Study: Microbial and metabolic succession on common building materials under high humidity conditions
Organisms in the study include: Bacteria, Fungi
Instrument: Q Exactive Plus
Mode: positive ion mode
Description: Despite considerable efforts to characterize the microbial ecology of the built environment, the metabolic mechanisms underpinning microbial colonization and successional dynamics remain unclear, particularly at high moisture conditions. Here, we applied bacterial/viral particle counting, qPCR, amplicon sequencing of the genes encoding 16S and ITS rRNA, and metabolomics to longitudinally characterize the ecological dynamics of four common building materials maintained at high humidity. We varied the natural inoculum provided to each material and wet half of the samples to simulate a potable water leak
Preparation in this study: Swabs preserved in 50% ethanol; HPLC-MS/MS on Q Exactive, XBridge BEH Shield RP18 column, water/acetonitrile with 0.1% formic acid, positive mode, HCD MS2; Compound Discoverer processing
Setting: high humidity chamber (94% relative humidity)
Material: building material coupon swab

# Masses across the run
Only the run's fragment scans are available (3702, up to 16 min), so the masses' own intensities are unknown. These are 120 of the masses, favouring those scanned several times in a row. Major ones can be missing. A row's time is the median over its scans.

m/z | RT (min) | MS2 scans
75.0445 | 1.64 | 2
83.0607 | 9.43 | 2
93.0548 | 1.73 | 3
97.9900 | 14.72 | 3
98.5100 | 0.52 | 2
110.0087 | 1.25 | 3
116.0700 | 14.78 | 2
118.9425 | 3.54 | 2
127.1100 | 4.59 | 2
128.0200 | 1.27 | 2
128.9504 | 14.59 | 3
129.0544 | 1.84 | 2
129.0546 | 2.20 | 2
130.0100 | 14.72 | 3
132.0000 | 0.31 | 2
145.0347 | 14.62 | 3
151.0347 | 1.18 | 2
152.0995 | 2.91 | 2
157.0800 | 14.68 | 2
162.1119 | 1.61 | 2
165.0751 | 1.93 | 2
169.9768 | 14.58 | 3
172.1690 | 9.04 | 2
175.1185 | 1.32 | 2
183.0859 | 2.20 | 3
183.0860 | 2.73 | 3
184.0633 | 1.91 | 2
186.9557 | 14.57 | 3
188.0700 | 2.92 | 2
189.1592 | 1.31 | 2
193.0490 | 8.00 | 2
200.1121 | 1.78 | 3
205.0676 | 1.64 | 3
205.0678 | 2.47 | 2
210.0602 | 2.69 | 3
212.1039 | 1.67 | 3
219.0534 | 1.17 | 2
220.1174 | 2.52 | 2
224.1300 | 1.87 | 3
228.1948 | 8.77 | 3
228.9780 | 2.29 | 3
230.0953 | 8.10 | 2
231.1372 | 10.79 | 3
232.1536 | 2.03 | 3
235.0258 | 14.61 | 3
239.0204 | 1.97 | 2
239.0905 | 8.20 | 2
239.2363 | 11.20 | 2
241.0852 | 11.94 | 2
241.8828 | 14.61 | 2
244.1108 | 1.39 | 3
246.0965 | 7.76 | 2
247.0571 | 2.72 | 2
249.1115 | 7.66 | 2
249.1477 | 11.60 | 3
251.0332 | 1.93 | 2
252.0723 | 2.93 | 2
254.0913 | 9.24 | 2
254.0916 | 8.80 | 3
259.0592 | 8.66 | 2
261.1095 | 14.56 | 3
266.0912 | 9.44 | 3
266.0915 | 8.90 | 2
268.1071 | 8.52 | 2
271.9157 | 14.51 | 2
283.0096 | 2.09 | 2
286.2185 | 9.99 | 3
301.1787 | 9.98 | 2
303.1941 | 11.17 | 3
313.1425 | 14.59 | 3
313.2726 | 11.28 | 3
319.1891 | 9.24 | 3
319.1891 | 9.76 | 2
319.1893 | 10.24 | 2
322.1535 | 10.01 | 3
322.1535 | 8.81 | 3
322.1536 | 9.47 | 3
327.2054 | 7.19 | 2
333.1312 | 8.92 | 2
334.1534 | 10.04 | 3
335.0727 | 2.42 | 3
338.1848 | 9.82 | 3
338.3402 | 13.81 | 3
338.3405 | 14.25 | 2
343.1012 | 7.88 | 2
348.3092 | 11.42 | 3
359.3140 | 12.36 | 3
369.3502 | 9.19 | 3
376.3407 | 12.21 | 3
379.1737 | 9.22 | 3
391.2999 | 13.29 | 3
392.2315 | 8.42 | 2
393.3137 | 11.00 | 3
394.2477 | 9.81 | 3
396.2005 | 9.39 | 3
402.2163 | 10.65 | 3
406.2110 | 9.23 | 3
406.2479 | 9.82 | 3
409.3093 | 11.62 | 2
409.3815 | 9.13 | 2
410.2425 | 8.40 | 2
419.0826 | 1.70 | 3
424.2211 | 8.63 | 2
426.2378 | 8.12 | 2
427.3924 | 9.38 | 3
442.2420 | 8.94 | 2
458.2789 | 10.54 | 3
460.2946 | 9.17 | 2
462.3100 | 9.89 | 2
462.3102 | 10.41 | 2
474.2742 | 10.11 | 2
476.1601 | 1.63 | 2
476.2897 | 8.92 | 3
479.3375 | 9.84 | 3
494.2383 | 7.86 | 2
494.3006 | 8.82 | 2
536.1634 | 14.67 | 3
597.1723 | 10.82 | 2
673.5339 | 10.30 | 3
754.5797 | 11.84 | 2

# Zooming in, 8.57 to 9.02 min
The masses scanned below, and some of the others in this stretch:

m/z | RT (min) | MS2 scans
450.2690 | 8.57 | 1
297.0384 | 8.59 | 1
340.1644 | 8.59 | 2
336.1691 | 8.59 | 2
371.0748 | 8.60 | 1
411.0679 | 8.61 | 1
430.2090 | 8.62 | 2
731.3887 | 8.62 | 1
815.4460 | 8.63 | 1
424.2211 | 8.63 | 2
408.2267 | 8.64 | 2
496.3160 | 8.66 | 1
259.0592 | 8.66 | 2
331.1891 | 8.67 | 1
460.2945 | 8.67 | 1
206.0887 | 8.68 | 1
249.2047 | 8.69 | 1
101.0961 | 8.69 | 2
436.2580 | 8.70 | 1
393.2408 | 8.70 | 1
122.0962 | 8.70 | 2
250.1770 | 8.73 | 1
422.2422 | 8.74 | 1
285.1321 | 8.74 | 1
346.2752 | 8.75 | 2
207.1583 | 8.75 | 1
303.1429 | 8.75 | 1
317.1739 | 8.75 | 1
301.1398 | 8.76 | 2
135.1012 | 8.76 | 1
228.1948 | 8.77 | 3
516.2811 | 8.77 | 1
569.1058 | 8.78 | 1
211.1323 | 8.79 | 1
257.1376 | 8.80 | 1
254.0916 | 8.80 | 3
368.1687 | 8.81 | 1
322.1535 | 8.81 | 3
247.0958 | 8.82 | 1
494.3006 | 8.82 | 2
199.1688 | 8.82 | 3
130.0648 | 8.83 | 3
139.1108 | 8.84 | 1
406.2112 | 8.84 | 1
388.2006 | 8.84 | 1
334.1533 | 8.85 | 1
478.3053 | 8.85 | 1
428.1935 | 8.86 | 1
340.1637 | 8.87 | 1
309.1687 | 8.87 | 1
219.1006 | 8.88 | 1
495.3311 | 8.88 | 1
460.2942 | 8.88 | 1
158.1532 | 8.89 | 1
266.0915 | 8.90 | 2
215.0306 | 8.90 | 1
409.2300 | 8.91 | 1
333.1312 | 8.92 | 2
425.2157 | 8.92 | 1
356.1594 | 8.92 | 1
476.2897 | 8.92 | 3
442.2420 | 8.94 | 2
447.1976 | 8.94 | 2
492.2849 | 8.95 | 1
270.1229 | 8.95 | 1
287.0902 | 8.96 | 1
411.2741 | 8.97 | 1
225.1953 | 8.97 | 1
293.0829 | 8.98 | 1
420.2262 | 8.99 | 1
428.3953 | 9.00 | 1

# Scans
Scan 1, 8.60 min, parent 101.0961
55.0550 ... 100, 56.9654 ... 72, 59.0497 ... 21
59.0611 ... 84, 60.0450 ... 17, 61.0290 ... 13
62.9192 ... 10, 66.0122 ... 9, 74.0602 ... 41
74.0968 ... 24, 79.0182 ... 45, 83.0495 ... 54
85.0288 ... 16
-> Ion C6H13O+, likely [M+H]+ of C6H12O; structure open. Some main peaks are unassigned, so the spectrum may be mixed.

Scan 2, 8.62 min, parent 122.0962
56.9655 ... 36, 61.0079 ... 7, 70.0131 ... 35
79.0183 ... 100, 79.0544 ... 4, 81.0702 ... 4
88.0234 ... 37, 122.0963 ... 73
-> Composition C8H12N+; not identified further. This scan alone may not settle the call. Some main peaks are unassigned, so the spectrum may be mixed.

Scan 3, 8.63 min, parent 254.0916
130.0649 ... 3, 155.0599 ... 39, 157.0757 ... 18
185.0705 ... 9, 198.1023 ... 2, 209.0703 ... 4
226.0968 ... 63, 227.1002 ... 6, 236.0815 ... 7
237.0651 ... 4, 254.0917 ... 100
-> Composition C14H12N3O2+; not identified further.
Assigned peaks: 130.0649 C9H8N+ (loss of C5H4N2O2) | 155.0599 C10H7N2+ (loss of C4H5NO2) | 157.0757 C10H9N2+ (loss of C4H3NO2) | 185.0705 C11H9N2O+ (loss of C3H3NO) | 209.0703 C13H9N2O+ (loss of CH3NO) | 226.0968 C13H12N3O+ (loss of CO) | 236.0815 C14H10N3O+ (loss of H2O) | 237.0651 C14H9N2O2+ (loss of NH3) | 254.0917 C14H12N3O2+ precursor

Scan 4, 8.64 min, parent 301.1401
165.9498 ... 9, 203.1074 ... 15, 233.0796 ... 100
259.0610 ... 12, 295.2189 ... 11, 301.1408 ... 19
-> Tentative composition C16H22NaO4+.

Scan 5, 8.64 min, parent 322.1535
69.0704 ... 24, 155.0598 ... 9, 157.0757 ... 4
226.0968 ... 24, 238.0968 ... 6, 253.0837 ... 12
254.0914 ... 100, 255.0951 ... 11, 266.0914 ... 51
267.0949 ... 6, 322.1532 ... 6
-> Composition C19H20N3O2+; not identified further. Likely class: Indoles and derivatives.
Assigned peaks: 69.0704 C5H9+ | 155.0598 C10H7N2+ (loss of C9H13NO2) | 157.0757 C10H9N2+ (loss of C9H11NO2) | 226.0968 C13H12N3O+ (loss of C6H8O) | 238.0968 C14H12N3O+ (loss of C5H8O) | 253.0837 C14H11N3O2+• | 254.0914 C14H12N3O2+ (loss of C5H8) | 266.0914 C15H12N3O2+ (loss of C4H8) | 322.1532 C19H20N3O2+ precursor

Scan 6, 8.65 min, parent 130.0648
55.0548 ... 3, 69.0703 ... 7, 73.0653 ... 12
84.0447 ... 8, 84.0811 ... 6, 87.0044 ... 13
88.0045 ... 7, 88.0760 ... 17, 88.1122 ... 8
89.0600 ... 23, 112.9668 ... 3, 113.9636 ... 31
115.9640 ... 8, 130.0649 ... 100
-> Tentative composition C9H8N+. This spectrum alone may not be enough to confirm it.

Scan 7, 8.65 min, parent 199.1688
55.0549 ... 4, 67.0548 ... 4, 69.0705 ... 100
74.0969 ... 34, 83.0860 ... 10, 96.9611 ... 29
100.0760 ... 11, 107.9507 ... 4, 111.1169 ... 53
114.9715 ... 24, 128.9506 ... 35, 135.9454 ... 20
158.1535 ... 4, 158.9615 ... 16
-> Ion C12H23O2+, likely [M+H]+ of C12H22O2; structure open.

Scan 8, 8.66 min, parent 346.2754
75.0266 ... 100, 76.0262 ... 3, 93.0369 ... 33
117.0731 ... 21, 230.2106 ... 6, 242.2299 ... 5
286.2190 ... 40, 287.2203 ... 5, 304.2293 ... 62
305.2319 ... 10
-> Mass differences fit C3H6 to 304.2293. Tentative formulas, best first: C19H40NO2S+ 0.11.

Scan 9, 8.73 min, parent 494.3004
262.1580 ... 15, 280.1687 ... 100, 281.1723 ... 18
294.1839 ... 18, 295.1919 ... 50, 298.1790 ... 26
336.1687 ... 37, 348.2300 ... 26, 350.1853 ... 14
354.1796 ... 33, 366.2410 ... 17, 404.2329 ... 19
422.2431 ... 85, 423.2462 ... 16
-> Ion C29H40N3O4+, likely [M+H]+ of C29H39N3O4; structure open.
Assigned peaks: 262.1580 C19H20N+ | 280.1687 C19H22NO+ | 294.1839 C20H24NO+ | 295.1919 C17H27O4+ (loss of C12H13N3) | 298.1790 C19H24NO2+ (loss of C10H16N2O2) | 336.1687 C20H22N3O2+ (loss of C9H18O2) | 350.1853 C21H24N3O2+ (loss of C8H16O2) | 354.1796 C20H24N3O3+ (loss of C9H16O) | 366.2410 C24H32NO2+ (loss of C5H8N2O2) | 404.2329 C25H30N3O2+ (loss of C4H10O2) | 422.2431 C25H32N3O3+ (loss of C4H8O)

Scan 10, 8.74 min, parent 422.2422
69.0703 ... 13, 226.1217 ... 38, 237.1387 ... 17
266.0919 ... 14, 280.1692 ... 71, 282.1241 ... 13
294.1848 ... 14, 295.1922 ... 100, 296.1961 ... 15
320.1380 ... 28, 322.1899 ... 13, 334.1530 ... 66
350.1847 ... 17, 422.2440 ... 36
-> Ion C25H32N3O3+, likely [M+H]+ of C25H31N3O3; structure open.
Assigned peaks: 69.0703 C5H9+ | 226.1217 C15H16NO+ (loss of C10H16N2O2) | 237.1387 C16H17N2+ (loss of C9H15NO3) | 266.0919 C15H12N3O2+ (loss of C10H20O) | 280.1692 C19H22NO+ (loss of C6H10N2O2) | 282.1241 C16H16N3O2+ (loss of C9H16O) | 294.1848 C20H24NO+ (loss of C5H8N2O2) | 295.1922 C20H25NO+• | 320.1380 C19H18N3O2+ (loss of C6H14O) | 322.1899 C20H24N3O+ (loss of C5H8O2) | 334.1530 C20H20N3O2+ (loss of C5H12O) | 350.1847 C21H24N3O2+ (loss of C4H8O) | 422.2440 C25H32N3O3+ precursor

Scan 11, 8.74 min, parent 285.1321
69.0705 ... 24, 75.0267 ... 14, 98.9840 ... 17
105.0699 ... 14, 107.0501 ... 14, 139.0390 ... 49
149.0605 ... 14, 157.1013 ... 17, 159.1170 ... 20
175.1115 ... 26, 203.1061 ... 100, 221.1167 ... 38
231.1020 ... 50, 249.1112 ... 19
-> Ion C14H21O6+, likely [M+H]+ of C14H20O6; structure open.
Assigned peaks: 69.0705 C5H9+ | 105.0699 C8H9+ (loss of C6H12O6) | 139.0390 C7H7O3+ (loss of C7H14O3) | 149.0605 C9H9O2+ (loss of C5H12O4) | 157.1013 C12H13+ | 159.1170 C12H15+ (loss of C2H6O6) | 175.1115 C12H15O+ (loss of C2H6O5) | 203.1061 C13H15O2+ | 221.1167 C13H17O3+ (loss of CH2O2 + H2O) | 231.1020 C14H15O3+ (loss of 3 H2O) | 249.1112 C14H17O4+ (loss of 2 H2O)

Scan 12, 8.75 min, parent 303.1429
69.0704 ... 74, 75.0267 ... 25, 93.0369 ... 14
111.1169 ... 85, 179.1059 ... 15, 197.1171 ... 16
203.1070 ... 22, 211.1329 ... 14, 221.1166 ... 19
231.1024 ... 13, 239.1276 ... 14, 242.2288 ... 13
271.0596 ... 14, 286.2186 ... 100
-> Tentative composition C14H23O7+. This ion alone may not settle the call.
Assigned peaks: 69.0704 C5H9+ | 111.1169 C8H15+ (loss of C6H8O7) | 179.1059 C11H15O2+ (loss of C3H8O5) | 197.1171 C11H17O3+ (loss of C3H6O4) | 203.1070 C13H15O2+ | 211.1329 C12H19O3+ (loss of C2H4O4) | 221.1166 C13H17O3+ | 231.1024 C14H15O3+ | 239.1276 C13H19O4+ (loss of CH2O2 + H2O)

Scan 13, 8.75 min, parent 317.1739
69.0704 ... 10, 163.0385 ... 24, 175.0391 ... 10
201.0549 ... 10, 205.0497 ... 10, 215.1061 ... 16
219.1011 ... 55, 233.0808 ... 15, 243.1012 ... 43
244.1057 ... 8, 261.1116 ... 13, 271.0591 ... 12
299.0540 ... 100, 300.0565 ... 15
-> Ion C19H25O4+, likely [M+H]+ of C19H24O4; structure open.
Assigned peaks: 69.0704 C5H9+ | 163.0385 C9H7O3+ (loss of C10H18O) | 175.0391 C10H7O3+ (loss of C9H18O) | 201.0549 C12H9O3+ (loss of C7H16O) | 205.0497 C11H9O4+ (loss of C8H16) | 215.1061 C14H15O2+ (loss of C5H10O2) | 219.1011 C13H15O3+ (loss of C6H10O) | 233.0808 C13H13O4+ (loss of C6H12) | 243.1012 C15H15O3+ (loss of C4H10O) | 261.1116 C15H17O4+ (loss of C4H8)

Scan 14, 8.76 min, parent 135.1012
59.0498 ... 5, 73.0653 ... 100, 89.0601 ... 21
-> Composition C6H15O3+; not identified further. Likely class: Organooxygen compounds.
Assigned peaks: 59.0498 C3H7O+ (loss of C3H8O2) | 73.0653 C4H9O+ (loss of C2H6O2) | 89.0601 C4H9O2+ (loss of C2H6O)

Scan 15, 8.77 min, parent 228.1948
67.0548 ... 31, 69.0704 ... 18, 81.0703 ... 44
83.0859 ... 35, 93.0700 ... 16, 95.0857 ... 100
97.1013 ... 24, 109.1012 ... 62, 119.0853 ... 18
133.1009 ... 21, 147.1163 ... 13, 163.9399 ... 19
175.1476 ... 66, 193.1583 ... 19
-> Composition C13H26NO2+; not identified further.
Assigned peaks: 67.0548 C5H7+ (loss of C8H19NO2) | 69.0704 C5H9+ (loss of C8H17NO2) | 81.0703 C6H9+ (loss of C7H17NO2) | 83.0859 C6H11+ (loss of C7H15NO2) | 93.0700 C7H9+ | 95.0857 C7H11+ (loss of C6H15NO2) | 97.1013 C7H13+ (loss of C6H13NO2) | 109.1012 C8H13+ (loss of C5H13NO2) | 119.0853 C9H11+ | 133.1009 C10H13+ | 147.1163 C11H15+ | 175.1476 C13H19+ (loss of 2 H2O + NH3) | 193.1583 C13H21O+ (loss of H2O + NH3)

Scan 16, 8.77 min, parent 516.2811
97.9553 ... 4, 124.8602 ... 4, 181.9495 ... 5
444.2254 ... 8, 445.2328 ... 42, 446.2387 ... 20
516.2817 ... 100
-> Elutes with scan 9, and together they fit one molecule, C29H39N3O4, as [M+H]+ there and [M+Na]+ here. The ion is then C29H39N3NaO4+.

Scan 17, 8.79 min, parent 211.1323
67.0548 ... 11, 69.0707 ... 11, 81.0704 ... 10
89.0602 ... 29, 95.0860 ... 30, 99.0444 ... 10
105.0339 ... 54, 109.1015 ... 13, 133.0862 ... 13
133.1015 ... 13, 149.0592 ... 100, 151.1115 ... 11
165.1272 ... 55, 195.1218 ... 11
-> Ion C12H19O3+, likely [M+H]+ of C12H18O3; structure open.
Assigned peaks: 67.0548 C5H7+ (loss of C7H12O3) | 69.0707 C5H9+ (loss of C7H10O3) | 81.0704 C6H9+ (loss of C6H10O3) | 95.0860 C7H11+ (loss of C5H8O3) | 99.0444 C5H7O2+ (loss of C7H12O) | 105.0339 C7H5O+ | 109.1015 C8H13+ (loss of C4H6O3) | 133.1015 C10H13+ (loss of C2H6O3) | 149.0592 C9H9O2+ | 151.1115 C10H15O+ (loss of C2H4O2) | 165.1272 C11H17O+ (loss of CH2O2)

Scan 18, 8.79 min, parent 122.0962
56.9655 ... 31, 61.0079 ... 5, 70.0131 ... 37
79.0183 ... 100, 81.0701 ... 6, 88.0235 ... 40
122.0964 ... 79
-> Composition C8H12N+; not identified further. This scan alone may not settle the call. Some main peaks are unassigned, so the spectrum may be mixed.

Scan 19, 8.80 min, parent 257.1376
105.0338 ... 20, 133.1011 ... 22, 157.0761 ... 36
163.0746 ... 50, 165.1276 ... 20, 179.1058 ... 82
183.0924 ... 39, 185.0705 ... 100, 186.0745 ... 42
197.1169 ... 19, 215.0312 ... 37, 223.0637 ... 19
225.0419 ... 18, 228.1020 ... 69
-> Tentative composition C13H21O5+. This ion alone may not settle the call.

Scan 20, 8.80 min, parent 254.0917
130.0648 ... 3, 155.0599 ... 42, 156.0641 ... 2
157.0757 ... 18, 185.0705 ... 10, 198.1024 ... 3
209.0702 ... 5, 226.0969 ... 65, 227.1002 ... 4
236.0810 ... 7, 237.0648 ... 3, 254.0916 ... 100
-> Composition C14H12N3O2+; not identified further.
Assigned peaks: 130.0648 C9H8N+ (loss of C5H4N2O2) | 155.0599 C10H7N2+ (loss of C4H5NO2) | 157.0757 C10H9N2+ (loss of C4H3NO2) | 185.0705 C11H9N2O+ (loss of C3H3NO) | 198.1024 C12H12N3+ (loss of C2O2) | 209.0702 C13H9N2O+ (loss of CH3NO) | 226.0969 C13H12N3O+ (loss of CO) | 236.0810 C14H10N3O+ (loss of H2O) | 237.0648 C14H9N2O2+ (loss of NH3) | 254.0916 C14H12N3O2+ precursor

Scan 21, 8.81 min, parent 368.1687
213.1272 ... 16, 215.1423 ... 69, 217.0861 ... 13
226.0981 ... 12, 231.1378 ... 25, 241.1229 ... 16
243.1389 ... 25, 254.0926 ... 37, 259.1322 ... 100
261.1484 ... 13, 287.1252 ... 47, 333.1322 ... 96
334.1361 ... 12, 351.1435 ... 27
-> Ion C18H26NO7+, likely [M+NH4]+ of C18H22O7; structure open.
Assigned peaks: 213.1272 C15H17O+ (loss of C3H9NO6) | 215.1423 C15H19O+ (loss of C3H7NO6) | 217.0861 C13H13O3+ (loss of C5H13NO4) | 226.0981 C15H14O2+• | 231.1378 C15H19O2+ (loss of C3H7NO5) | 241.1229 C16H17O2+ | 243.1389 C16H19O2+ (loss of C2H7NO5) | 254.0926 C16H14O3+• | 259.1322 C16H19O3+ (loss of C2H7NO4) | 261.1484 C16H21O3+ (loss of C2H5NO4) | 333.1322 C18H21O6+ (loss of H2O + NH3) | 351.1435 C18H23O7+ (loss of NH3)

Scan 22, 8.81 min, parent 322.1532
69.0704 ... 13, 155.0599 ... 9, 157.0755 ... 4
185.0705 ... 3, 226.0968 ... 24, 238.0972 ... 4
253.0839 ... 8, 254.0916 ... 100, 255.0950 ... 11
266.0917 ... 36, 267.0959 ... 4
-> Composition C19H20N3O2+; not identified further. Likely class: Indoles and derivatives. May be an in-source fragment.
Assigned peaks: 69.0704 C5H9+ | 155.0599 C10H7N2+ (loss of C9H13NO2) | 226.0968 C13H12N3O+ (loss of C6H8O) | 238.0972 C14H12N3O+ (loss of C5H8O) | 254.0916 C14H12N3O2+ (loss of C5H8) | 266.0917 C15H12N3O2+ (loss of C4H8)

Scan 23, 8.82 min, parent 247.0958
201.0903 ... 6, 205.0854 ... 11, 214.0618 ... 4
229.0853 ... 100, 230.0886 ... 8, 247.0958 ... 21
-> Ion C14H15O4+, likely [M+H]+ of C14H14O4; structure open.
Assigned peaks: 201.0903 C13H13O2+ (loss of CH2O2) | 205.0854 C12H13O3+ (loss of C2H2O) | 229.0853 C14H13O3+ (loss of H2O) | 247.0958 C14H15O4+ precursor
Chance of each structure for C14H14O4 [M+H]+: Torachrysone, COc1cc(O)c2c(O)c(C(C)=O)c(C)cc2c1, p=0.11 | COc1cc(OC)c2c(O)c(C(C)=O)ccc2c1 (in silico), p=0.09 | 1-(1-hydroxy-3,8-dimethoxynaphthalen-2-yl)ethanone, COc1cc2cccc(OC)c2c(O)c1C(C)=O, p=0.05 | not listed, p=0.75

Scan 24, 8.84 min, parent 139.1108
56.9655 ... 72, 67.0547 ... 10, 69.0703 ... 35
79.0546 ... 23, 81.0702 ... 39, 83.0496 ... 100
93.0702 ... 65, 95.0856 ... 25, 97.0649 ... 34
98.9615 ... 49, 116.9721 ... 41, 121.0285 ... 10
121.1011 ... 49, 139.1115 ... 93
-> Composition C9H15O+; not identified further.
Assigned peaks: 67.0547 C5H7+ (loss of C4H8O) | 69.0703 C5H9+ (loss of C4H6O) | 79.0546 C6H7+ (loss of C3H8O) | 81.0702 C6H9+ (loss of C3H6O) | 83.0496 C5H7O+ (loss of C4H8) | 93.0702 C7H9+ (loss of C2H6O) | 95.0856 C7H11+ (loss of C2H4O) | 97.0649 C6H9O+ (loss of C3H6) | 121.1011 C9H13+ (loss of H2O) | 139.1115 C9H15O+ precursor
Chance of each structure for C9H14O [M+H]+: 2,4-Nonadienal, CCCCC=CC=CC=O, p=0.14 | Isophorone, CC1=CC(=O)CC(C)(C)C1, p=0.10 | CC(C)C1C=CC(=O)CC1, p=0.04 | not listed, p=0.72

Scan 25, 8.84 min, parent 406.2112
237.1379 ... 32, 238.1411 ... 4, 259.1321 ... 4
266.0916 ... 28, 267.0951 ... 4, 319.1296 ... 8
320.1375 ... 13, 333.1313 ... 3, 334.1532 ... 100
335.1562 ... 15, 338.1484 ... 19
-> Ion C24H28N3O3+, likely [M+H]+ of C24H27N3O3; structure open. Likely class: Indoles and derivatives.
Assigned peaks: 237.1379 C16H17N2+ (loss of C8H11NO3) | 266.0916 C15H12N3O2+ (loss of C9H16O) | 320.1375 C19H18N3O2+ (loss of C5H10O) | 334.1532 C20H20N3O2+ (loss of C4H8O) | 338.1484 C19H20N3O3+ (loss of C5H8)

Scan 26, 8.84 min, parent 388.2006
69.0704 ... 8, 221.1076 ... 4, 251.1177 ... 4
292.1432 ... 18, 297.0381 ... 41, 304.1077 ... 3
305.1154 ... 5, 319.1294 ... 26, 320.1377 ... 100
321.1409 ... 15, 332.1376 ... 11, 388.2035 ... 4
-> Ion C24H26N3O2+, likely [M+H]+ of C24H25N3O2; structure open.
Assigned peaks: 69.0704 C5H9+ | 221.1076 C15H13N2+ (loss of C9H13NO2) | 292.1432 C18H18N3O+ (loss of C6H8O) | 319.1294 C19H17N3O2+• | 320.1377 C19H18N3O2+ (loss of C5H8) | 332.1376 C20H18N3O2+ (loss of C4H8) | 388.2035 C24H26N3O2+ precursor

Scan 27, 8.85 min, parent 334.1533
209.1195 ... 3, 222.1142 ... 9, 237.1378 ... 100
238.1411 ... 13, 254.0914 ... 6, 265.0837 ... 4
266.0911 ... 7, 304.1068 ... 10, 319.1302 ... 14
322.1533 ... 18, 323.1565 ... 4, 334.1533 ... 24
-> Composition C20H20N3O2+; not identified further. May be an in-source fragment.
Assigned peaks: 237.1378 C16H17N2+ (loss of C4H3NO2) | 254.0914 C14H12N3O2+ (loss of C6H8) | 266.0911 C15H12N3O2+ (loss of C5H8) | 304.1068 C18H14N3O2+ (loss of C2H6) | 319.1302 C19H17N3O2+• | 334.1533 C20H20N3O2+ precursor

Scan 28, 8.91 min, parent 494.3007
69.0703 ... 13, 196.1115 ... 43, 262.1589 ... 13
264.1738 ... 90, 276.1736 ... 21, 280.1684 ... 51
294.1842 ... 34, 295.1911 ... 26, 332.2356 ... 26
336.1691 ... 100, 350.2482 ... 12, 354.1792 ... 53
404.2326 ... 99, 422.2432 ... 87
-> Ion C29H40N3O4+, likely [M+H]+ of C29H39N3O4; structure open.
Assigned peaks: 69.0703 C5H9+ | 196.1115 C14H14N+ | 262.1589 C19H20N+ | 264.1738 C19H22N+ | 276.1736 C20H22N+ | 280.1684 C19H22NO+ | 294.1842 C20H24NO+ | 295.1911 C17H27O4+ (loss of C12H13N3) | 332.2356 C24H30N+ (loss of C5H10N2O4) | 336.1691 C20H22N3O2+ (loss of C9H18O2) | 350.2482 C24H32NO+ (loss of C5H8N2O3) | 354.1792 C20H24N3O3+ (loss of C9H16O) | 404.2326 C25H30N3O2+ (loss of C4H10O2) | 422.2432 C25H32N3O3+ (loss of C4H8O)

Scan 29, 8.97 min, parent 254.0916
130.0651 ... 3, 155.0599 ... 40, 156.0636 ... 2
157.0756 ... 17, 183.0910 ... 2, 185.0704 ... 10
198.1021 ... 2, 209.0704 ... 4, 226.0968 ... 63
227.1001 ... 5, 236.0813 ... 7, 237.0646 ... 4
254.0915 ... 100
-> Composition C14H12N3O2+; not identified further.
Assigned peaks: 155.0599 C10H7N2+ (loss of C4H5NO2) | 157.0756 C10H9N2+ (loss of C4H3NO2) | 185.0704 C11H9N2O+ (loss of C3H3NO) | 209.0704 C13H9N2O+ (loss of CH3NO) | 226.0968 C13H12N3O+ (loss of CO) | 236.0813 C14H10N3O+ (loss of H2O) | 237.0646 C14H9N2O2+ (loss of NH3) | 254.0915 C14H12N3O2+ precursor

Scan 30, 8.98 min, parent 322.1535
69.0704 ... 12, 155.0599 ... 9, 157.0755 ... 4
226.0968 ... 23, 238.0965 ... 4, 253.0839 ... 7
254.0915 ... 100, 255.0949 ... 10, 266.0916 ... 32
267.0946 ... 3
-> Composition C19H20N3O2+; not identified further. Likely class: Indoles and derivatives.
Assigned peaks: 69.0704 C5H9+ | 155.0599 C10H7N2+ (loss of C9H13NO2) | 226.0968 C13H12N3O+ (loss of C6H8O) | 238.0965 C14H12N3O+ (loss of C5H8O) | 254.0915 C14H12N3O2+ (loss of C5H8) | 266.0916 C15H12N3O2+ (loss of C4H8)

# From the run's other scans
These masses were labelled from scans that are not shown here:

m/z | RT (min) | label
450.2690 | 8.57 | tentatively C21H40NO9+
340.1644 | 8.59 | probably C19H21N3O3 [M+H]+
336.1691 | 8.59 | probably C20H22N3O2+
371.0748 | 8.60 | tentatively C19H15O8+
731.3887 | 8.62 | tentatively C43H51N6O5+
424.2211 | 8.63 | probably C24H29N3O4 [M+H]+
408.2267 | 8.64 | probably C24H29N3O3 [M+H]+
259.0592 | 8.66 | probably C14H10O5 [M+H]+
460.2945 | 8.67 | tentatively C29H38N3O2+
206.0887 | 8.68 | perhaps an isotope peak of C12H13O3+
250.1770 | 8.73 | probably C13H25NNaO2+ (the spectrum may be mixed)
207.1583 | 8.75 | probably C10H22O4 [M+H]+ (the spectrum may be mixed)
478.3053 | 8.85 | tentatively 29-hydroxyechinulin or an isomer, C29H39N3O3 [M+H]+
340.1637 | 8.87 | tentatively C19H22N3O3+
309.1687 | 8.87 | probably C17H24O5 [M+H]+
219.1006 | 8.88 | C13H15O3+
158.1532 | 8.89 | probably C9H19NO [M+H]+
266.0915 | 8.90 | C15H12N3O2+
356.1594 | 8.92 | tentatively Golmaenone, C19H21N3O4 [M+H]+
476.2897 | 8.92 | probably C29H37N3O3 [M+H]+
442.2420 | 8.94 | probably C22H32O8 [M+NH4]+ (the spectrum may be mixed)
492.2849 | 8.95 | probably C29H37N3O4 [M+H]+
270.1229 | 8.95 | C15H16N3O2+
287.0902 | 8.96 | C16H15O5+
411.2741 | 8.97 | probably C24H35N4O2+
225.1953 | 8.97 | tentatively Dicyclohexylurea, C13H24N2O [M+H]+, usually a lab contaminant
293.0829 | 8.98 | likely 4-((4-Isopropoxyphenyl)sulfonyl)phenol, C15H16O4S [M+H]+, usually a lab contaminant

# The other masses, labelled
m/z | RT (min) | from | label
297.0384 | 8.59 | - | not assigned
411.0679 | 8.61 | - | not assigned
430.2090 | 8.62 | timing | probably [M+Na]+ of the molecule that gives 408.2267 (C24H29N3O3)
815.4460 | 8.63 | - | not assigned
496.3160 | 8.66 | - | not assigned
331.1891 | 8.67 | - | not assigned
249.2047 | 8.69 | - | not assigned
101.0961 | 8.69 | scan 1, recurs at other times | probably C6H12O [M+H]+ (the spectrum may be mixed) (perhaps background, or a peak's tail)
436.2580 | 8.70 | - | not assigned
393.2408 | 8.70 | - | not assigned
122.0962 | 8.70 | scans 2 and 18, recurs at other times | probably C8H12N+ (the spectrum may be mixed) (perhaps background, or a peak's tail)
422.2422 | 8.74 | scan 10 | probably C25H31N3O3 [M+H]+
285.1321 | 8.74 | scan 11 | probably C14H20O6 [M+H]+
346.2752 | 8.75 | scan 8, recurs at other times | not assigned (perhaps background, or a peak's tail)
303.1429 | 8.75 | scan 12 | tentatively C14H23O7+
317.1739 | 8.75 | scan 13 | probably C19H24O4 [M+H]+
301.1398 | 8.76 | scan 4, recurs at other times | tentatively C16H22NaO4+ (perhaps background, or a peak's tail)
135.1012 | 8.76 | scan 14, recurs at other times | C6H15O3+ (perhaps background, or a peak's tail)
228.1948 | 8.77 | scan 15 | C13H26NO2+
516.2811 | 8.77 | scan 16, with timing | probably [M+Na]+ of the molecule that gives 494.3006 (C29H39N3O4)
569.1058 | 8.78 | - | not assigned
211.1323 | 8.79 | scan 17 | probably C12H18O3 [M+H]+
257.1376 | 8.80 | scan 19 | tentatively C13H21O5+
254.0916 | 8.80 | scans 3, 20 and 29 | C14H12N3O2+
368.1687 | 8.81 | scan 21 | probably C18H22O7 [M+NH4]+
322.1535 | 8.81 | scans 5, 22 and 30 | C19H20N3O2+
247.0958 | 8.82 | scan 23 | probably C14H14O4 [M+H]+
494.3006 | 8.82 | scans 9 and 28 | probably C29H39N3O4 [M+H]+
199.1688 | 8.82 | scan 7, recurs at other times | probably C12H22O2 [M+H]+ (perhaps background, or a peak's tail)
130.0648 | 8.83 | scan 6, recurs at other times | tentatively C9H8N+ (perhaps background, or a peak's tail)
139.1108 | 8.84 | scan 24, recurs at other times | C9H15O+ (perhaps background, or a peak's tail)
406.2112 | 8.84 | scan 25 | probably C24H27N3O3 [M+H]+
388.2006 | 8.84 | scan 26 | probably C24H25N3O2 [M+H]+
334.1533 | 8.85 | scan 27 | probably C20H20N3O2+
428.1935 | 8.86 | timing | probably [M+Na]+ of the molecule that gives 406.2112 (C24H27N3O3)
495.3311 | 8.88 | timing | probably [M+NH4]+ of the molecule that gives 478.3053 (tentatively 29-hydroxyechinulin or an isomer)
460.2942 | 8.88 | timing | probably [M+H-H2O]+ of the molecule that gives 478.3053 (tentatively 29-hydroxyechinulin or an isomer)
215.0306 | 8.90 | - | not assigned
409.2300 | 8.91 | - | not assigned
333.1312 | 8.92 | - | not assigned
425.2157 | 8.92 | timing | probably [M+H]+ of the molecule that gives 442.2420 (C22H32O8)
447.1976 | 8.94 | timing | probably [M+Na]+ of the molecule that gives 442.2420 (C22H32O8)
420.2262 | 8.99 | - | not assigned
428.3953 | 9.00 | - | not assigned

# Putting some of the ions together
- At 8.64 min, 2 masses probably come from one molecule, C24H29N3O3: 408.2267 [M+H]+ and 430.2090 [M+Na]+.
- At 8.82 min, 2 masses probably come from one molecule, C29H39N3O4: 494.3006 [M+H]+ and 516.2811 [M+Na]+.
- At 8.84 min, 2 masses probably come from one molecule, C24H27N3O3: 406.2112 [M+H]+ and 428.1935 [M+Na]+.
- At 8.85 min, 3 masses probably come from one molecule, tentatively 29-hydroxyechinulin or an isomer (C29H39N3O3): 478.3053 [M+H]+, 495.3311 [M+NH4]+ and 460.2942 [M+H-H2O]+.
- At 8.94 min, 3 masses probably come from one molecule, C22H32O8: 442.2420 [M+NH4]+, 425.2157 [M+H]+ and 447.1976 [M+Na]+.